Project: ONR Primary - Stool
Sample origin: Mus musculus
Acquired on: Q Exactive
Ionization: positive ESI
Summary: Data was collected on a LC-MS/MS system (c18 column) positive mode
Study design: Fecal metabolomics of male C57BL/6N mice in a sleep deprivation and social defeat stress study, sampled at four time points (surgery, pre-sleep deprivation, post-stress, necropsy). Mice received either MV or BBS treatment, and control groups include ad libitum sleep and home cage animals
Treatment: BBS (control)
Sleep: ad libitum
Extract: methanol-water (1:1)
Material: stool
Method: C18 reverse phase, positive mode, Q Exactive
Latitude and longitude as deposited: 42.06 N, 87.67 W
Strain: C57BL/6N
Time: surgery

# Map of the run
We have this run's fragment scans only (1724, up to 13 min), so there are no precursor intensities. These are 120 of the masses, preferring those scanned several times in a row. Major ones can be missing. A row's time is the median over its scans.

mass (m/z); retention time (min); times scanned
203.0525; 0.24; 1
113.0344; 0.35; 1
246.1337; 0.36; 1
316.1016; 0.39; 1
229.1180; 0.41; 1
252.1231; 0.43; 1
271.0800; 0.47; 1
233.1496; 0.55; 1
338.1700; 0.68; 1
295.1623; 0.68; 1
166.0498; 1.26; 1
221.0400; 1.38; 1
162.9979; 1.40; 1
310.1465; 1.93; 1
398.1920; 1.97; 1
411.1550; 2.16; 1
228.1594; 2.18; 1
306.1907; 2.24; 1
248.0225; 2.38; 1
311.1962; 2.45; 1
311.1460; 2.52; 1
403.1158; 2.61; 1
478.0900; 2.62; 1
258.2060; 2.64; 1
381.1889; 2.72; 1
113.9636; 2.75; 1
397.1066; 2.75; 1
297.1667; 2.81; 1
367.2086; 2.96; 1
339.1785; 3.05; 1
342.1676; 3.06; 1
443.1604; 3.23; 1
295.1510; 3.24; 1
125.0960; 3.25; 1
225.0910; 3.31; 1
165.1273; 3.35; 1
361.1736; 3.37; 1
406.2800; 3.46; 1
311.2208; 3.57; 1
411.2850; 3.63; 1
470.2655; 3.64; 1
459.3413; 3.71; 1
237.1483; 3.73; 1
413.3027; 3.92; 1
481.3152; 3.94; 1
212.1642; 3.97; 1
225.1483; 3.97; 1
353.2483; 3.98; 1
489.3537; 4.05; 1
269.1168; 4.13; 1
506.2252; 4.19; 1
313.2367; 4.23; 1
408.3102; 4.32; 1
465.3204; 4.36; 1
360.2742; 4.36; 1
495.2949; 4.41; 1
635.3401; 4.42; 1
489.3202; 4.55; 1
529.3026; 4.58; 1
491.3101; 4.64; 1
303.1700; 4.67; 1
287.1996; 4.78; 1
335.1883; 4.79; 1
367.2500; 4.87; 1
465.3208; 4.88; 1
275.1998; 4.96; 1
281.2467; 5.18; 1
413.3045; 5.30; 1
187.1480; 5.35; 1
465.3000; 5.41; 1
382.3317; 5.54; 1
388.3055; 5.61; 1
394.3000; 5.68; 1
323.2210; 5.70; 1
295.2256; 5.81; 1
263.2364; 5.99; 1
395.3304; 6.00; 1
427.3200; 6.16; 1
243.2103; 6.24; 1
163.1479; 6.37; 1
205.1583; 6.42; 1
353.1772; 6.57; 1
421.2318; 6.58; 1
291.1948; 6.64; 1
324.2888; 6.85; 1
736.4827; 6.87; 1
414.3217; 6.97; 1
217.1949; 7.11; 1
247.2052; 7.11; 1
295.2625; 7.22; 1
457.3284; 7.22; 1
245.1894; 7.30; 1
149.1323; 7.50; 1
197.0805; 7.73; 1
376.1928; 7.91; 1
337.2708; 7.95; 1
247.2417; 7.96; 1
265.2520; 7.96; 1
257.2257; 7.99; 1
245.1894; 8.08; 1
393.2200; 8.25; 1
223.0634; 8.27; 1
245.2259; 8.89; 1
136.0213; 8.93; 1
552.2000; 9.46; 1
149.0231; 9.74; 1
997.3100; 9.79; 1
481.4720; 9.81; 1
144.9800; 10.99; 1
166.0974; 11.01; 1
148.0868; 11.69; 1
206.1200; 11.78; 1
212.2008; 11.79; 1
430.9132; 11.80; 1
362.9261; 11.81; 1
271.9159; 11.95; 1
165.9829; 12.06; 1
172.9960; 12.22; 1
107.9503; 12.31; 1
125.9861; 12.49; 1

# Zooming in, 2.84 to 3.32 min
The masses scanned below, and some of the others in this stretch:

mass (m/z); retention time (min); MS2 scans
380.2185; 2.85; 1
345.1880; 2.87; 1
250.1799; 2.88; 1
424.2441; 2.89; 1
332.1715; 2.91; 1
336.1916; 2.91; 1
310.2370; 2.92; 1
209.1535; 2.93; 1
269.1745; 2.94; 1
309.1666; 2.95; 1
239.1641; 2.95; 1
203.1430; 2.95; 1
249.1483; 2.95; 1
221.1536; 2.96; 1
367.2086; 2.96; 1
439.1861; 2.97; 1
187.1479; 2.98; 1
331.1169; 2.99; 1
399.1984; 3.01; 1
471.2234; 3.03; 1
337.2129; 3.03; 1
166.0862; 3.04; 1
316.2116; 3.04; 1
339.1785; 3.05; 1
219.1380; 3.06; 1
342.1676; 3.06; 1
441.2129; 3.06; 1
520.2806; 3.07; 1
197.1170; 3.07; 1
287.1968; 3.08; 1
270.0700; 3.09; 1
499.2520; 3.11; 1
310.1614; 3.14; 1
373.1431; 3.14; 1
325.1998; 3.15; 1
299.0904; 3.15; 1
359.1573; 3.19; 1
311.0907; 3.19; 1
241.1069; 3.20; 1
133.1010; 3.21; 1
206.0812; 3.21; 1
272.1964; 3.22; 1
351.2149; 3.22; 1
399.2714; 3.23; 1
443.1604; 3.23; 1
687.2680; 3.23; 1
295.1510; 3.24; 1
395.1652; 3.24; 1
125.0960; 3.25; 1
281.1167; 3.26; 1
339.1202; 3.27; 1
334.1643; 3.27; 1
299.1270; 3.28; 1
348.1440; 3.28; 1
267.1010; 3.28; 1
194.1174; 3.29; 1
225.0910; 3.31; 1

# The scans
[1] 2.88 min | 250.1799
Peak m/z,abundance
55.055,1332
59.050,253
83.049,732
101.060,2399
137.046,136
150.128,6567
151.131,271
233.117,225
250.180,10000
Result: The ion is C15H24NO2+.
Assigned peaks:
- 55.055: C4H7+ loss of C11H17NO2
- 83.049: C5H7O+ loss of C10H17NO
- 101.060: C5H9O2+ loss of C10H15N
- 150.128: C10H16N+ loss of C5H8O2
- 250.180: C15H24NO2+ precursor

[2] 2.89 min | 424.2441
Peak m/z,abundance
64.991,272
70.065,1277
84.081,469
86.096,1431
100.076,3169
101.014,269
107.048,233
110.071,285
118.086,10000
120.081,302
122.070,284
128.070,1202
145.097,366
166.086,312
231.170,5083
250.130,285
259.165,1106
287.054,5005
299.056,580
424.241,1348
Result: Likely formula C21H33N3O6 ([M+H]+, ion C21H34N3O6+). Likely class: Carboxylic acids and derivatives.
Assigned peaks:
- 70.065: C4H8N+
- 84.081: C5H10N+
- 86.096: C5H12N+
- 100.076: C5H10NO+
- 118.086: C5H12NO2+
- 128.070: C6H10NO2+
- 231.170: C11H23N2O3+ loss of C10H11NO3
- 259.165: C12H23N2O4+ loss of C9H11NO2
- 424.241: C21H34N3O6+ precursor

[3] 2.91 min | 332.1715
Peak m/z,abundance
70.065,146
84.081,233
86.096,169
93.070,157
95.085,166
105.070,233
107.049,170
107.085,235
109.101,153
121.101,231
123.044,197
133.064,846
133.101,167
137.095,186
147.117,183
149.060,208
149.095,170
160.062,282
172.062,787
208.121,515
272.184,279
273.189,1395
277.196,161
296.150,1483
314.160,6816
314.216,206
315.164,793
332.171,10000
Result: Level 4: C16H21N5O3 | [M+H]+.
Assigned peaks:
- 133.064: C9H9O+ loss of C7H13N5O2
- 160.062: C7H6N5+ loss of C9H16O3
- 172.062: C8H6N5+ loss of C8H16O3
- 296.150: C16H18N5O+ loss of 2 H2O
- 314.160: C16H20N5O2+ loss of H2O
- 332.171: C16H22N5O3+ precursor

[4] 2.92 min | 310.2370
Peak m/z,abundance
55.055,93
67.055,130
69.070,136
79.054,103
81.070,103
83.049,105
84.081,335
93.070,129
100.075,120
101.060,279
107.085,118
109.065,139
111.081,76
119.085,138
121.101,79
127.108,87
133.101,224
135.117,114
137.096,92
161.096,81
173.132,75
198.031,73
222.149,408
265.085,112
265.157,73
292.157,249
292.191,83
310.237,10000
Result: The ion is C18H32NO3+.
Assigned peaks:
- 55.055: C4H7+
- 67.055: C5H7+
- 69.070: C5H9+
- 79.054: C6H7+
- 81.070: C6H9+
- 83.049: C5H7O+
- 84.081: C5H10N+
- 93.070: C7H9+
- 100.075: C5H10NO+
- 101.060: C5H9O2+
- 107.085: C8H11+
- 109.065: C7H9O+
- 111.081: C7H11O+ loss of C11H21NO2
- 119.085: C9H11+ loss of C9H21NO3
- 121.101: C9H13+ loss of C9H19NO3
- 133.101: C10H13+ loss of C8H19NO3
- 135.117: C10H15+ loss of C8H17NO3
- 137.096: C9H13O+ loss of C9H19NO2
- 161.096: C11H13O+
- 222.149: C13H20NO2+ loss of C5H12O
- 310.237: C18H32NO3+ precursor

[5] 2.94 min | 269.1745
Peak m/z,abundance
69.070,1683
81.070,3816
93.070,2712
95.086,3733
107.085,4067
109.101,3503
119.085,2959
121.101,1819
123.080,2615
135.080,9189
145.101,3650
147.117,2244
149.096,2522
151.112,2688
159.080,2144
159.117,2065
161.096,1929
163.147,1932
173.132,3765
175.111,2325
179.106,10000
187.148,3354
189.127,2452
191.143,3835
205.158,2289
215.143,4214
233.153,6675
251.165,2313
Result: Likely formula C15H24O4 ([M+H]+, ion C15H25O4+).
Assigned peaks:
- 69.070: C5H9+
- 81.070: C6H9+ loss of C9H16O4
- 93.070: C7H9+ loss of C8H16O4
- 95.086: C7H11+ loss of C8H14O4
- 107.085: C8H11+ loss of C7H14O4
- 109.101: C8H13+ loss of C7H12O4
- 119.085: C9H11+ loss of C6H14O4
- 121.101: C9H13+ loss of C6H12O4
- 123.080: C8H11O+ loss of C7H14O3
- 135.080: C9H11O+ loss of C6H14O3
- 145.101: C11H13+
- 147.117: C11H15+ loss of C4H10O4
- 149.096: C10H13O+ loss of C5H12O3
- 151.112: C10H15O+ loss of C5H10O3
- 159.117: C12H15+
- 163.147: C12H19+ loss of C3H6O4
- 173.132: C13H17+
- 175.111: C12H15O+
- 179.106: C11H15O2+ loss of C4H10O2
- 187.148: C14H19+
- 189.127: C13H17O+
- 191.143: C13H19O+ loss of C2H6O3
- 205.158: C14H21O+ loss of CH2O2 + H2O
- 215.143: C15H19O+ loss of 3 H2O
- 233.153: C15H21O2+ loss of 2 H2O
- 251.165: C15H23O3+ loss of H2O

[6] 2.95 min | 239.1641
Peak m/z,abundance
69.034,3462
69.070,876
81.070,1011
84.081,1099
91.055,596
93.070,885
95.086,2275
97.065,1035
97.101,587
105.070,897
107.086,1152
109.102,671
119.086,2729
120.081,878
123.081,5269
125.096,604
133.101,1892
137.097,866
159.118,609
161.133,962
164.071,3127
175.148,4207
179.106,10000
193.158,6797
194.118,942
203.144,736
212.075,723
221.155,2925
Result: Ion C14H23O3+; neutral C14H22O3, RDBE 4; structure open.
Assigned peaks:
- 69.034: C4H5O+ loss of C10H18O2
- 69.070: C5H9+ loss of C9H14O3
- 81.070: C6H9+ loss of C8H14O3
- 91.055: C7H7+ loss of C7H16O3
- 93.070: C7H9+ loss of C7H14O3
- 95.086: C7H11+ loss of C7H12O3
- 97.065: C6H9O+ loss of C8H14O2
- 97.101: C7H13+ loss of C7H10O3
- 105.070: C8H9+ loss of C6H14O3
- 107.086: C8H11+ loss of C6H12O3
- 109.102: C8H13+ loss of C6H10O3
- 119.086: C9H11+ loss of C5H12O3
- 123.081: C8H11O+ loss of C6H12O2
- 125.096: C8H13O+ loss of C6H10O2
- 133.101: C10H13+ loss of C4H10O3
- 137.097: C9H13O+ loss of C5H10O2
- 161.133: C12H17+ loss of C2H6O3
- 175.148: C13H19+ loss of CH2O2 + H2O
- 179.106: C11H15O2+ loss of C3H8O
- 193.158: C13H21O+ loss of CH2O2

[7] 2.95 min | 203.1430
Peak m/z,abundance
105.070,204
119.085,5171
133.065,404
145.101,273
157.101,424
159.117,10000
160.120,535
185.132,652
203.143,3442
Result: The ion is C14H19O+.
Assigned peaks:
- 119.085: C9H11+ loss of C5H8O
- 133.065: C9H9O+ loss of C5H10
- 157.101: C12H13+ loss of C2H6O
- 159.117: C12H15+ loss of C2H4O
- 185.132: C14H17+ loss of H2O
- 203.143: C14H19O+ precursor

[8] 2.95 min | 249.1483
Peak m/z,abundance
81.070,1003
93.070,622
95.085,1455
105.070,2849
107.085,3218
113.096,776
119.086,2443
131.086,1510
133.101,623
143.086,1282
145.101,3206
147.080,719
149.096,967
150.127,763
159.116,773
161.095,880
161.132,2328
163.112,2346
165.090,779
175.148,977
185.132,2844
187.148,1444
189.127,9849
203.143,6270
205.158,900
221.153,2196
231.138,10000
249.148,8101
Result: The ion is C15H21O3+. Likely class: Prenol lipids.
Assigned peaks:
- 81.070: C6H9+ loss of C9H12O3
- 93.070: C7H9+ loss of C8H12O3
- 95.085: C7H11+ loss of C8H10O3
- 105.070: C8H9+ loss of C7H12O3
- 107.085: C8H11+ loss of C7H10O3
- 113.096: C7H13O+ loss of C8H8O2
- 119.086: C9H11+ loss of C6H10O3
- 131.086: C10H11+ loss of C5H10O3
- 133.101: C10H13+ loss of C5H8O3
- 143.086: C11H11+ loss of C4H10O3
- 145.101: C11H13+ loss of C4H8O3
- 147.080: C10H11O+ loss of C5H10O2
- 149.096: C10H13O+ loss of C5H8O2
- 159.116: C12H15+ loss of C3H6O3
- 161.095: C11H13O+ loss of C4H8O2
- 161.132: C12H17+ loss of C3H4O3
- 163.112: C11H15O+ loss of C4H6O2
- 165.090: C10H13O2+ loss of C5H8O
- 175.148: C13H19+ loss of C2H2O3
- 185.132: C14H17+ loss of CH2O2 + H2O
- 187.148: C14H19+ loss of CH2O3
- 189.127: C13H17O+ loss of C2H4O2
- 203.143: C14H19O+ loss of CH2O2
- 205.158: C14H21O+ loss of CO2
- 221.153: C14H21O2+ loss of CO
- 231.138: C15H19O2+ loss of H2O
- 249.148: C15H21O3+ precursor

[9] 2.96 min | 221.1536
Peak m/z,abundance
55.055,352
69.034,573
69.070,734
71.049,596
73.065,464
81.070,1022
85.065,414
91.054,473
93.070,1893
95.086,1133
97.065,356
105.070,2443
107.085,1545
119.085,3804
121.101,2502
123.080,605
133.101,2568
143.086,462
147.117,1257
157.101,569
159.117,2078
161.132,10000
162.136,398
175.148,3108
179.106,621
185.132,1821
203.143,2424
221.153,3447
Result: The ion is C14H21O2+.
Assigned peaks:
- 69.034: C4H5O+ loss of C10H16O
- 69.070: C5H9+ loss of C9H12O2
- 71.049: C4H7O+ loss of C10H14O
- 73.065: C4H9O+ loss of C10H12O
- 81.070: C6H9+ loss of C8H12O2
- 85.065: C5H9O+ loss of C9H12O
- 91.054: C7H7+ loss of C7H14O2
- 93.070: C7H9+ loss of C7H12O2
- 95.086: C7H11+ loss of C7H10O2
- 105.070: C8H9+ loss of C6H12O2
- 107.085: C8H11+ loss of C6H10O2
- 119.085: C9H11+ loss of C5H10O2
- 121.101: C9H13+ loss of C5H8O2
- 123.080: C8H11O+ loss of C6H10O
- 133.101: C10H13+ loss of C4H8O2
- 143.086: C11H11+
- 147.117: C11H15+ loss of C3H6O2
- 157.101: C12H13+
- 159.117: C12H15+ loss of C2H6O2
- 161.132: C12H17+ loss of C2H4O2
- 175.148: C13H19+ loss of CH2O2
- 179.106: C11H15O2+ loss of C3H6
- 185.132: C14H17+ loss of 2 H2O
- 203.143: C14H19O+ loss of H2O
- 221.153: C14H21O2+ precursor

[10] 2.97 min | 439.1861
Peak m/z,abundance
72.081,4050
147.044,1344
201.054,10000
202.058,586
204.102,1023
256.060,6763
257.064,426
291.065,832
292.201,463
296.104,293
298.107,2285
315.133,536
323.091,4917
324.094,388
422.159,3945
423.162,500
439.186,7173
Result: Ion formula probably C24H27N2O6+.
Assigned peaks:
- 72.081: C4H10N+
- 147.044: C9H7O2+
- 201.054: C12H9O3+
- 204.102: C12H14NO2+
- 256.060: C14H10NO4+ loss of C10H17NO2
- 291.065: C18H11O4+ loss of C6H16N2O2
- 298.107: C17H16NO4+ loss of C7H11NO2
- 315.133: C17H19N2O4+ loss of C7H8O2
- 323.091: C19H15O5+ loss of C5H12N2O
- 422.159: C24H24NO6+ loss of NH3
- 439.186: C24H27N2O6+ precursor

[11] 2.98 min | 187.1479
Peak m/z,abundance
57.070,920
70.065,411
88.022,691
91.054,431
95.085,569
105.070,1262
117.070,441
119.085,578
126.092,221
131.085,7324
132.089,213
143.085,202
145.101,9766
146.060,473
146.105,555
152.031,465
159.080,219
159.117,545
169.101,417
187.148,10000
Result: The ion is C14H19+.
Assigned peaks:
- 57.070: C4H9+ loss of C10H10
- 91.054: C7H7+ loss of C7H12
- 95.085: C7H11+ loss of C7H8
- 105.070: C8H9+ loss of C6H10
- 117.070: C9H9+ loss of C5H10
- 119.085: C9H11+ loss of C5H8
- 131.085: C10H11+ loss of C4H8
- 145.101: C11H13+ loss of C3H6
- 159.117: C12H15+ loss of C2H4
- 187.148: C14H19+ precursor

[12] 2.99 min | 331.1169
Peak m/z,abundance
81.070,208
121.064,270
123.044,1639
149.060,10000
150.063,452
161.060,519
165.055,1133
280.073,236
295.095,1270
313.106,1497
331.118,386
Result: Likely formula C18H18O6 ([M+H]+, ion C18H19O6+). Likely class: Furanoid lignans.
Candidates for C18H18O6 [M+H]+, with the chance of each:
- 3,4-bis[(3,4-dihydroxyphenyl)methyl]oxolan-2-one, O=C1OCC(Cc2ccc(O)c(O)c2)C1Cc1ccc(O)c(O)c1: 0.13
- O=C1OCC(Cc2cc(O)cc(O)c2)C1Cc1cc(O)cc(O)c1 (in silico): 0.06
- other: 0.81
Assigned peaks:
- 123.044: C7H7O2+
- 149.060: C9H9O2+ loss of C9H10O4
- 161.060: C10H9O2+ loss of C8H10O4
- 165.055: C9H9O3+ loss of C9H10O3
- 295.095: C18H15O4+ loss of 2 H2O
- 313.106: C18H17O5+ loss of H2O
- 331.118: C18H19O6+ precursor

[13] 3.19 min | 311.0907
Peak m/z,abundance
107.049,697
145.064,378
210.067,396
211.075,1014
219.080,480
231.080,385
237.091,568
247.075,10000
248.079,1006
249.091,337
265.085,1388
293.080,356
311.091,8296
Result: The ion is C18H15O5+.
Assigned peaks:
- 107.049: C7H7O+
- 211.075: C14H11O2+ loss of C4H4O3
- 219.080: C16H11O+ loss of C2H4O4
- 237.091: C16H13O2+ loss of C2H2O3
- 247.075: C17H11O2+ loss of CH2O2 + H2O
- 265.085: C17H13O3+ loss of CH2O2
- 311.091: C18H15O5+ precursor

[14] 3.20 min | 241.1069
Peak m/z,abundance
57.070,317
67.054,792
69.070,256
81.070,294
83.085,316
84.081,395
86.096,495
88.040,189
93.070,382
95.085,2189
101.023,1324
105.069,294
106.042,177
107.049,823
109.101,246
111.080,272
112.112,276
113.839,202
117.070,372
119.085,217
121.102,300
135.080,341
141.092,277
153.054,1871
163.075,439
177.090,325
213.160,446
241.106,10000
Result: Mass differences fit CH2O2 + H2O to 177.090. Low-mass fragments fit 153.054 C8H9O3+, 135.080 C9H11O+, 121.102 C9H13+, 117.070 C9H9+, 111.080 C7H11O+, 109.101 C8H13+, 107.049 C7H7O+, 105.069 C8H9+, 101.023 C4H5O3+, 95.085 C7H11+, 93.070 C7H9+, 86.096 C5H12N+, 84.081 C5H10N+, 83.085 C6H11+, 81.070 C6H9+, 69.070 C5H9+, 67.054 C5H7+, 57.070 C4H9+.

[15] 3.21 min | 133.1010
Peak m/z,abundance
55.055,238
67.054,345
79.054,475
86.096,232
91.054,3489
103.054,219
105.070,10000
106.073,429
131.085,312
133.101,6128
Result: The ion is C10H13+.
Assigned peaks:
- 79.054: C6H7+ loss of C4H6
- 91.054: C7H7+ loss of C3H6
- 105.070: C8H9+ loss of C2H4
- 133.101: C10H13+ precursor

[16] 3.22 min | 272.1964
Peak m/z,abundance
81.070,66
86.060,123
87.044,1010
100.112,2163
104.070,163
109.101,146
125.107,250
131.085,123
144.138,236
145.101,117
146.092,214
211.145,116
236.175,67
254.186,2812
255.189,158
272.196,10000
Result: Ion formula probably C13H26N3O3+.
Assigned peaks:
- 86.060: C4H8NO+ loss of C9H18N2O2
- 87.044: C4H7O2+ loss of C9H19N3O
- 100.112: C6H14N+ loss of C7H12N2O3
- 104.070: C4H10NO2+ loss of C9H16N2O
- 109.101: C8H13+ loss of C5H13N3O3
- 125.107: C7H13N2+ loss of C6H13NO3
- 131.085: C10H11+
- 144.138: C8H18NO+ loss of C5H8N2O2
- 145.101: C11H13+
- 146.092: C5H12N3O2+ loss of C8H14O
- 211.145: C11H19N2O2+ loss of C2H7NO
- 254.186: C13H24N3O2+ loss of H2O
- 272.196: C13H26N3O3+ precursor

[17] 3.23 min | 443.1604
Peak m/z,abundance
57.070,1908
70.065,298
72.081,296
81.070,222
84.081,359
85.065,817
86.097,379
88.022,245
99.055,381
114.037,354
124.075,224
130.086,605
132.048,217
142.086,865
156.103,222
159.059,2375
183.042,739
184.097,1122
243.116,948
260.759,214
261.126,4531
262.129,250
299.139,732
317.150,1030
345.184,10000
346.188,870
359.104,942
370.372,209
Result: Likely formula C16H31N2O8PS ([M+H]+, ion C16H32N2O8PS+). Likely class: Carboxylic acids and derivatives.
Assigned peaks:
- 57.070: C4H9+
- 85.065: C5H9O+
- 130.086: C6H12NO2+
- 142.086: C7H12NO2+
- 159.059: C6H11N2OS+
- 183.042: C5H12O5P+
- 184.097: C9H14NO3+
- 243.116: C11H19N2O2S+
- 261.126: C11H21N2O3S+ loss of C5H11O5P
- 317.150: C15H26O5P+ loss of CH6N2O3S
- 345.184: C16H29N2O4S+ loss of H3PO4
- 359.104: C11H24N2O7PS+ loss of C5H8O

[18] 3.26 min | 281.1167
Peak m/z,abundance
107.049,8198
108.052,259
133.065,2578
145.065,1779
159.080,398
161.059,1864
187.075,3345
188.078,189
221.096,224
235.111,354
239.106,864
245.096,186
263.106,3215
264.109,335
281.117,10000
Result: The ion is C18H17O3+.
Assigned peaks:
- 107.049: C7H7O+ loss of C11H10O2
- 133.065: C9H9O+ loss of C9H8O2
- 145.065: C10H9O+ loss of C8H8O2
- 159.080: C11H11O+ loss of C7H6O2
- 161.059: C10H9O2+ loss of C8H8O
- 187.075: C12H11O2+ loss of C6H6O
- 235.111: C17H15O+ loss of CH2O2
- 239.106: C16H15O2+ loss of C2H2O
- 263.106: C18H15O2+ loss of H2O
- 281.117: C18H17O3+ precursor

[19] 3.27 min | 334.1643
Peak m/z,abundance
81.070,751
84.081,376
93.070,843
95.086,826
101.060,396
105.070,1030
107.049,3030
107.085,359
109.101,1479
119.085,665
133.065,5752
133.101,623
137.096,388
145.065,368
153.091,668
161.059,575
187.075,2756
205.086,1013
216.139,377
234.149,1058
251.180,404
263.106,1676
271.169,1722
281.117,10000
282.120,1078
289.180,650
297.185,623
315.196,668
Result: Likely formula C18H20O5 ([M+NH4]+, ion C18H24NO5+).
Candidates for C18H20O5 [M+NH4]+, with the chance of each:
- O=C(O)C(Cc1cccc(O)c1)C(CO)Cc1cccc(O)c1 (in silico): 0.17
- other: 0.83
Assigned peaks:
- 81.070: C6H9+
- 93.070: C7H9+
- 95.086: C7H11+
- 105.070: C8H9+
- 107.049: C7H7O+
- 109.101: C8H13+
- 119.085: C9H11+
- 133.065: C9H9O+
- 133.101: C10H13+
- 153.091: C9H13O2+ loss of C9H11NO3
- 161.059: C10H9O2+ loss of C8H15NO3
- 187.075: C12H11O2+ loss of C6H13NO3
- 205.086: C12H13O3+ loss of C6H11NO2
- 234.149: C14H20NO2+ loss of C4H4O3
- 263.106: C18H15O2+
- 281.117: C18H17O3+ loss of 2 H2O + NH3

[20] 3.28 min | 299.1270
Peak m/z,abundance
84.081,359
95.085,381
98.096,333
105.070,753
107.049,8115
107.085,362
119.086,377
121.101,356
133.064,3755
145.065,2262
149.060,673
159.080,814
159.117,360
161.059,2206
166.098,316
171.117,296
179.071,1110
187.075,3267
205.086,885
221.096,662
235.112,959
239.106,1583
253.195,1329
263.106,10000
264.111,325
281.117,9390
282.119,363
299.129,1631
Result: Elutes with scan 19, and the two masses fit one molecule, C18H20O5, as [M+NH4]+ there and [M+H-H2O]+ here. Going by this scan only: [M+H]+ of C18H18O4. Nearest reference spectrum Enterolactone, C1(Cc2cccc(O)c2)COC(=O)C1Cc1cccc(O)c1; the fit is partial, so an isomer is as likely.
Assigned peaks:
- 107.049: C7H7O+ loss of C11H12O3
- 133.064: C9H9O+ loss of C9H10O3
- 145.065: C10H9O+ loss of C8H10O3
- 149.060: C9H9O2+ loss of C9H10O2
- 159.080: C11H11O+ loss of C7H8O3
- 161.059: C10H9O2+ loss of C8H10O2
- 179.071: C10H11O3+ loss of C8H8O
- 187.075: C12H11O2+ loss of C6H8O2
- 205.086: C12H13O3+ loss of C6H6O
- 235.112: C17H15O+ loss of CH2O2 + H2O
- 239.106: C16H15O2+ loss of C2H4O2
- 263.106: C18H15O2+ loss of 2 H2O
- 281.117: C18H17O3+ loss of H2O
- 299.129: C18H19O4+ precursor

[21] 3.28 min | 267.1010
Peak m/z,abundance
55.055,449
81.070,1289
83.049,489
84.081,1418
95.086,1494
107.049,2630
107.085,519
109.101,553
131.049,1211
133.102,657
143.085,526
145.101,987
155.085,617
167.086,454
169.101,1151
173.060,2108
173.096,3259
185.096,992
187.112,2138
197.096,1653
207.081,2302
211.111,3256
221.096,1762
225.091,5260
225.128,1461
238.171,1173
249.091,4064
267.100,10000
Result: The ion is best explained as C17H15O3+.
Assigned peaks:
- 55.055: C4H7+
- 81.070: C6H9+ loss of C11H6O3
- 83.049: C5H7O+ loss of C12H8O2
- 107.049: C7H7O+ loss of C10H8O2
- 131.049: C9H7O+ loss of C8H8O2
- 143.085: C11H11+ loss of C6H4O3
- 155.085: C12H11+ loss of C5H4O3
- 167.086: C13H11+ loss of C4H4O3
- 169.101: C13H13+ loss of C4H2O3
- 173.060: C11H9O2+ loss of C6H6O
- 185.096: C13H13O+ loss of C4H2O2
- 197.096: C14H13O+ loss of C3H2O2
- 207.081: C15H11O+ loss of C2H4O2
- 211.111: C15H15O+ loss of C2O2
- 221.096: C16H13O+ loss of CH2O2
- 225.091: C15H13O2+ loss of C2H2O
- 249.091: C17H13O2+ loss of H2O
- 267.100: C17H15O3+ precursor

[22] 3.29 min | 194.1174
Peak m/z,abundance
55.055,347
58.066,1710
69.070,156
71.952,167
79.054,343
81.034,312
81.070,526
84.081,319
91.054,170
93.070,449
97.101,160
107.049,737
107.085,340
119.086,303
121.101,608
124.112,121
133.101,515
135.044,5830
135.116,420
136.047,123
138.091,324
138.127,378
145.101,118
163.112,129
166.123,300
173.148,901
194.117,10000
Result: The ion is C11H16NO2+.
Assigned peaks:
- 55.055: C4H7+ loss of C7H9NO2
- 58.066: C3H8N+ loss of C8H8O2
- 79.054: C6H7+ loss of C5H9NO2
- 81.034: C5H5O+ loss of C6H11NO
- 81.070: C6H9+ loss of C5H7NO2
- 84.081: C5H10N+ loss of C6H6O2
- 93.070: C7H9+ loss of C4H7NO2
- 107.049: C7H7O+ loss of C4H9NO
- 107.085: C8H11+ loss of C3H5NO2
- 119.086: C9H11+ loss of C2H5NO2
- 121.101: C9H13+ loss of C2H3NO2
- 133.101: C10H13+ loss of CH3NO2
- 135.044: C8H7O2+ loss of C3H9N
- 135.116: C10H15+ loss of CHNO2
- 138.091: C8H12NO+ loss of C3H4O
- 138.127: C9H16N+ loss of C2O2
- 166.123: C10H16NO+ loss of CO
- 194.117: C11H16NO2+ precursor

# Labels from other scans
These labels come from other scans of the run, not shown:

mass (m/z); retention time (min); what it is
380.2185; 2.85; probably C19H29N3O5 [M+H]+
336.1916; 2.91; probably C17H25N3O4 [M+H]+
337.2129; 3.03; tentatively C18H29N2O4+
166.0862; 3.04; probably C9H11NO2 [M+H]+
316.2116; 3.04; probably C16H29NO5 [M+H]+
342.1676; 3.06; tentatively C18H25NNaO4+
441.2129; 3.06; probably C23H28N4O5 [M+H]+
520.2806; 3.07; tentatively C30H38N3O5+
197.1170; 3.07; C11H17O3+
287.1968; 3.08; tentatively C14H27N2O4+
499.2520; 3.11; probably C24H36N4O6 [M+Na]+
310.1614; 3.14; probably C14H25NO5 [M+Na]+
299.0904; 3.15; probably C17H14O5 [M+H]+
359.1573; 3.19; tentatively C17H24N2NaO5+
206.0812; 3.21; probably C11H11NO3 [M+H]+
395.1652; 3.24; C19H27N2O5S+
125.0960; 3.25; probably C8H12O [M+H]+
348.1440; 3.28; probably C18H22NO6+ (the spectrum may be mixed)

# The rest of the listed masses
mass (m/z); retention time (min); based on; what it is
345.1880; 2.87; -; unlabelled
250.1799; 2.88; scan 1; C15H24NO2+
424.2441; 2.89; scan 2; probably C21H33N3O6 [M+H]+
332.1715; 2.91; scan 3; probably C16H21N5O3 [M+H]+
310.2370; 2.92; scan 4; C18H32NO3+
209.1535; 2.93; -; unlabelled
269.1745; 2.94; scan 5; probably C15H24O4 [M+H]+
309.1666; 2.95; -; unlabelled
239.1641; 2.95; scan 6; C14H23O3+
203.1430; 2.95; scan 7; C14H19O+
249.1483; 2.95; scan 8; C15H21O3+
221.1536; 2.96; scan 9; C14H21O2+
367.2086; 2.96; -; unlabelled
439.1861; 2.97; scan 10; tentatively C24H27N2O6+
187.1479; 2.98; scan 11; C14H19+
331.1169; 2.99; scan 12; probably C18H18O6 [M+H]+
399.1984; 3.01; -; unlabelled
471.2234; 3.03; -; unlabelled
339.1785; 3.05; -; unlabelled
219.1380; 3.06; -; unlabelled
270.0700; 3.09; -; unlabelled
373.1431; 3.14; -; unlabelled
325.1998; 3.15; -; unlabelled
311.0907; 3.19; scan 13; C18H15O5+
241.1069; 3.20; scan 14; unlabelled
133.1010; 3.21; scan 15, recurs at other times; C10H13+ (perhaps background, or a peak's tail)
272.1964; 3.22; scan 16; tentatively C13H26N3O3+
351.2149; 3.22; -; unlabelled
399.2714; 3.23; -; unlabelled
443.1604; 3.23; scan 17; probably C16H31N2O8PS [M+H]+
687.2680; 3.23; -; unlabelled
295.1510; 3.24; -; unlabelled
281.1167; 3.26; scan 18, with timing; probably [M+H-H2O]+ of the molecule that gives 299.1270 (tentatively Enterolactone or an isomer)
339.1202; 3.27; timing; probably [M+Na]+ of the molecule that gives 334.1643 (C18H20O5)
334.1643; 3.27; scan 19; probably C18H20O5 [M+NH4]+
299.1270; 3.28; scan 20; tentatively Enterolactone or an isomer, C18H18O4 [M+H]+
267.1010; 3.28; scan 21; C17H15O3+
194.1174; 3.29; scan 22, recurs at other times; C11H16NO2+ (perhaps background, or a peak's tail)
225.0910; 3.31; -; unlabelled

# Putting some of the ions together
- At 3.27 min, 2 masses probably come from one molecule, C18H20O5: 334.1643 [M+NH4]+ and 339.1202 [M+Na]+.
- At 3.28 min, 2 masses probably come from one molecule, tentatively Enterolactone or an isomer (C18H18O4): 299.1270 [M+H]+ and 281.1167 [M+H-H2O]+.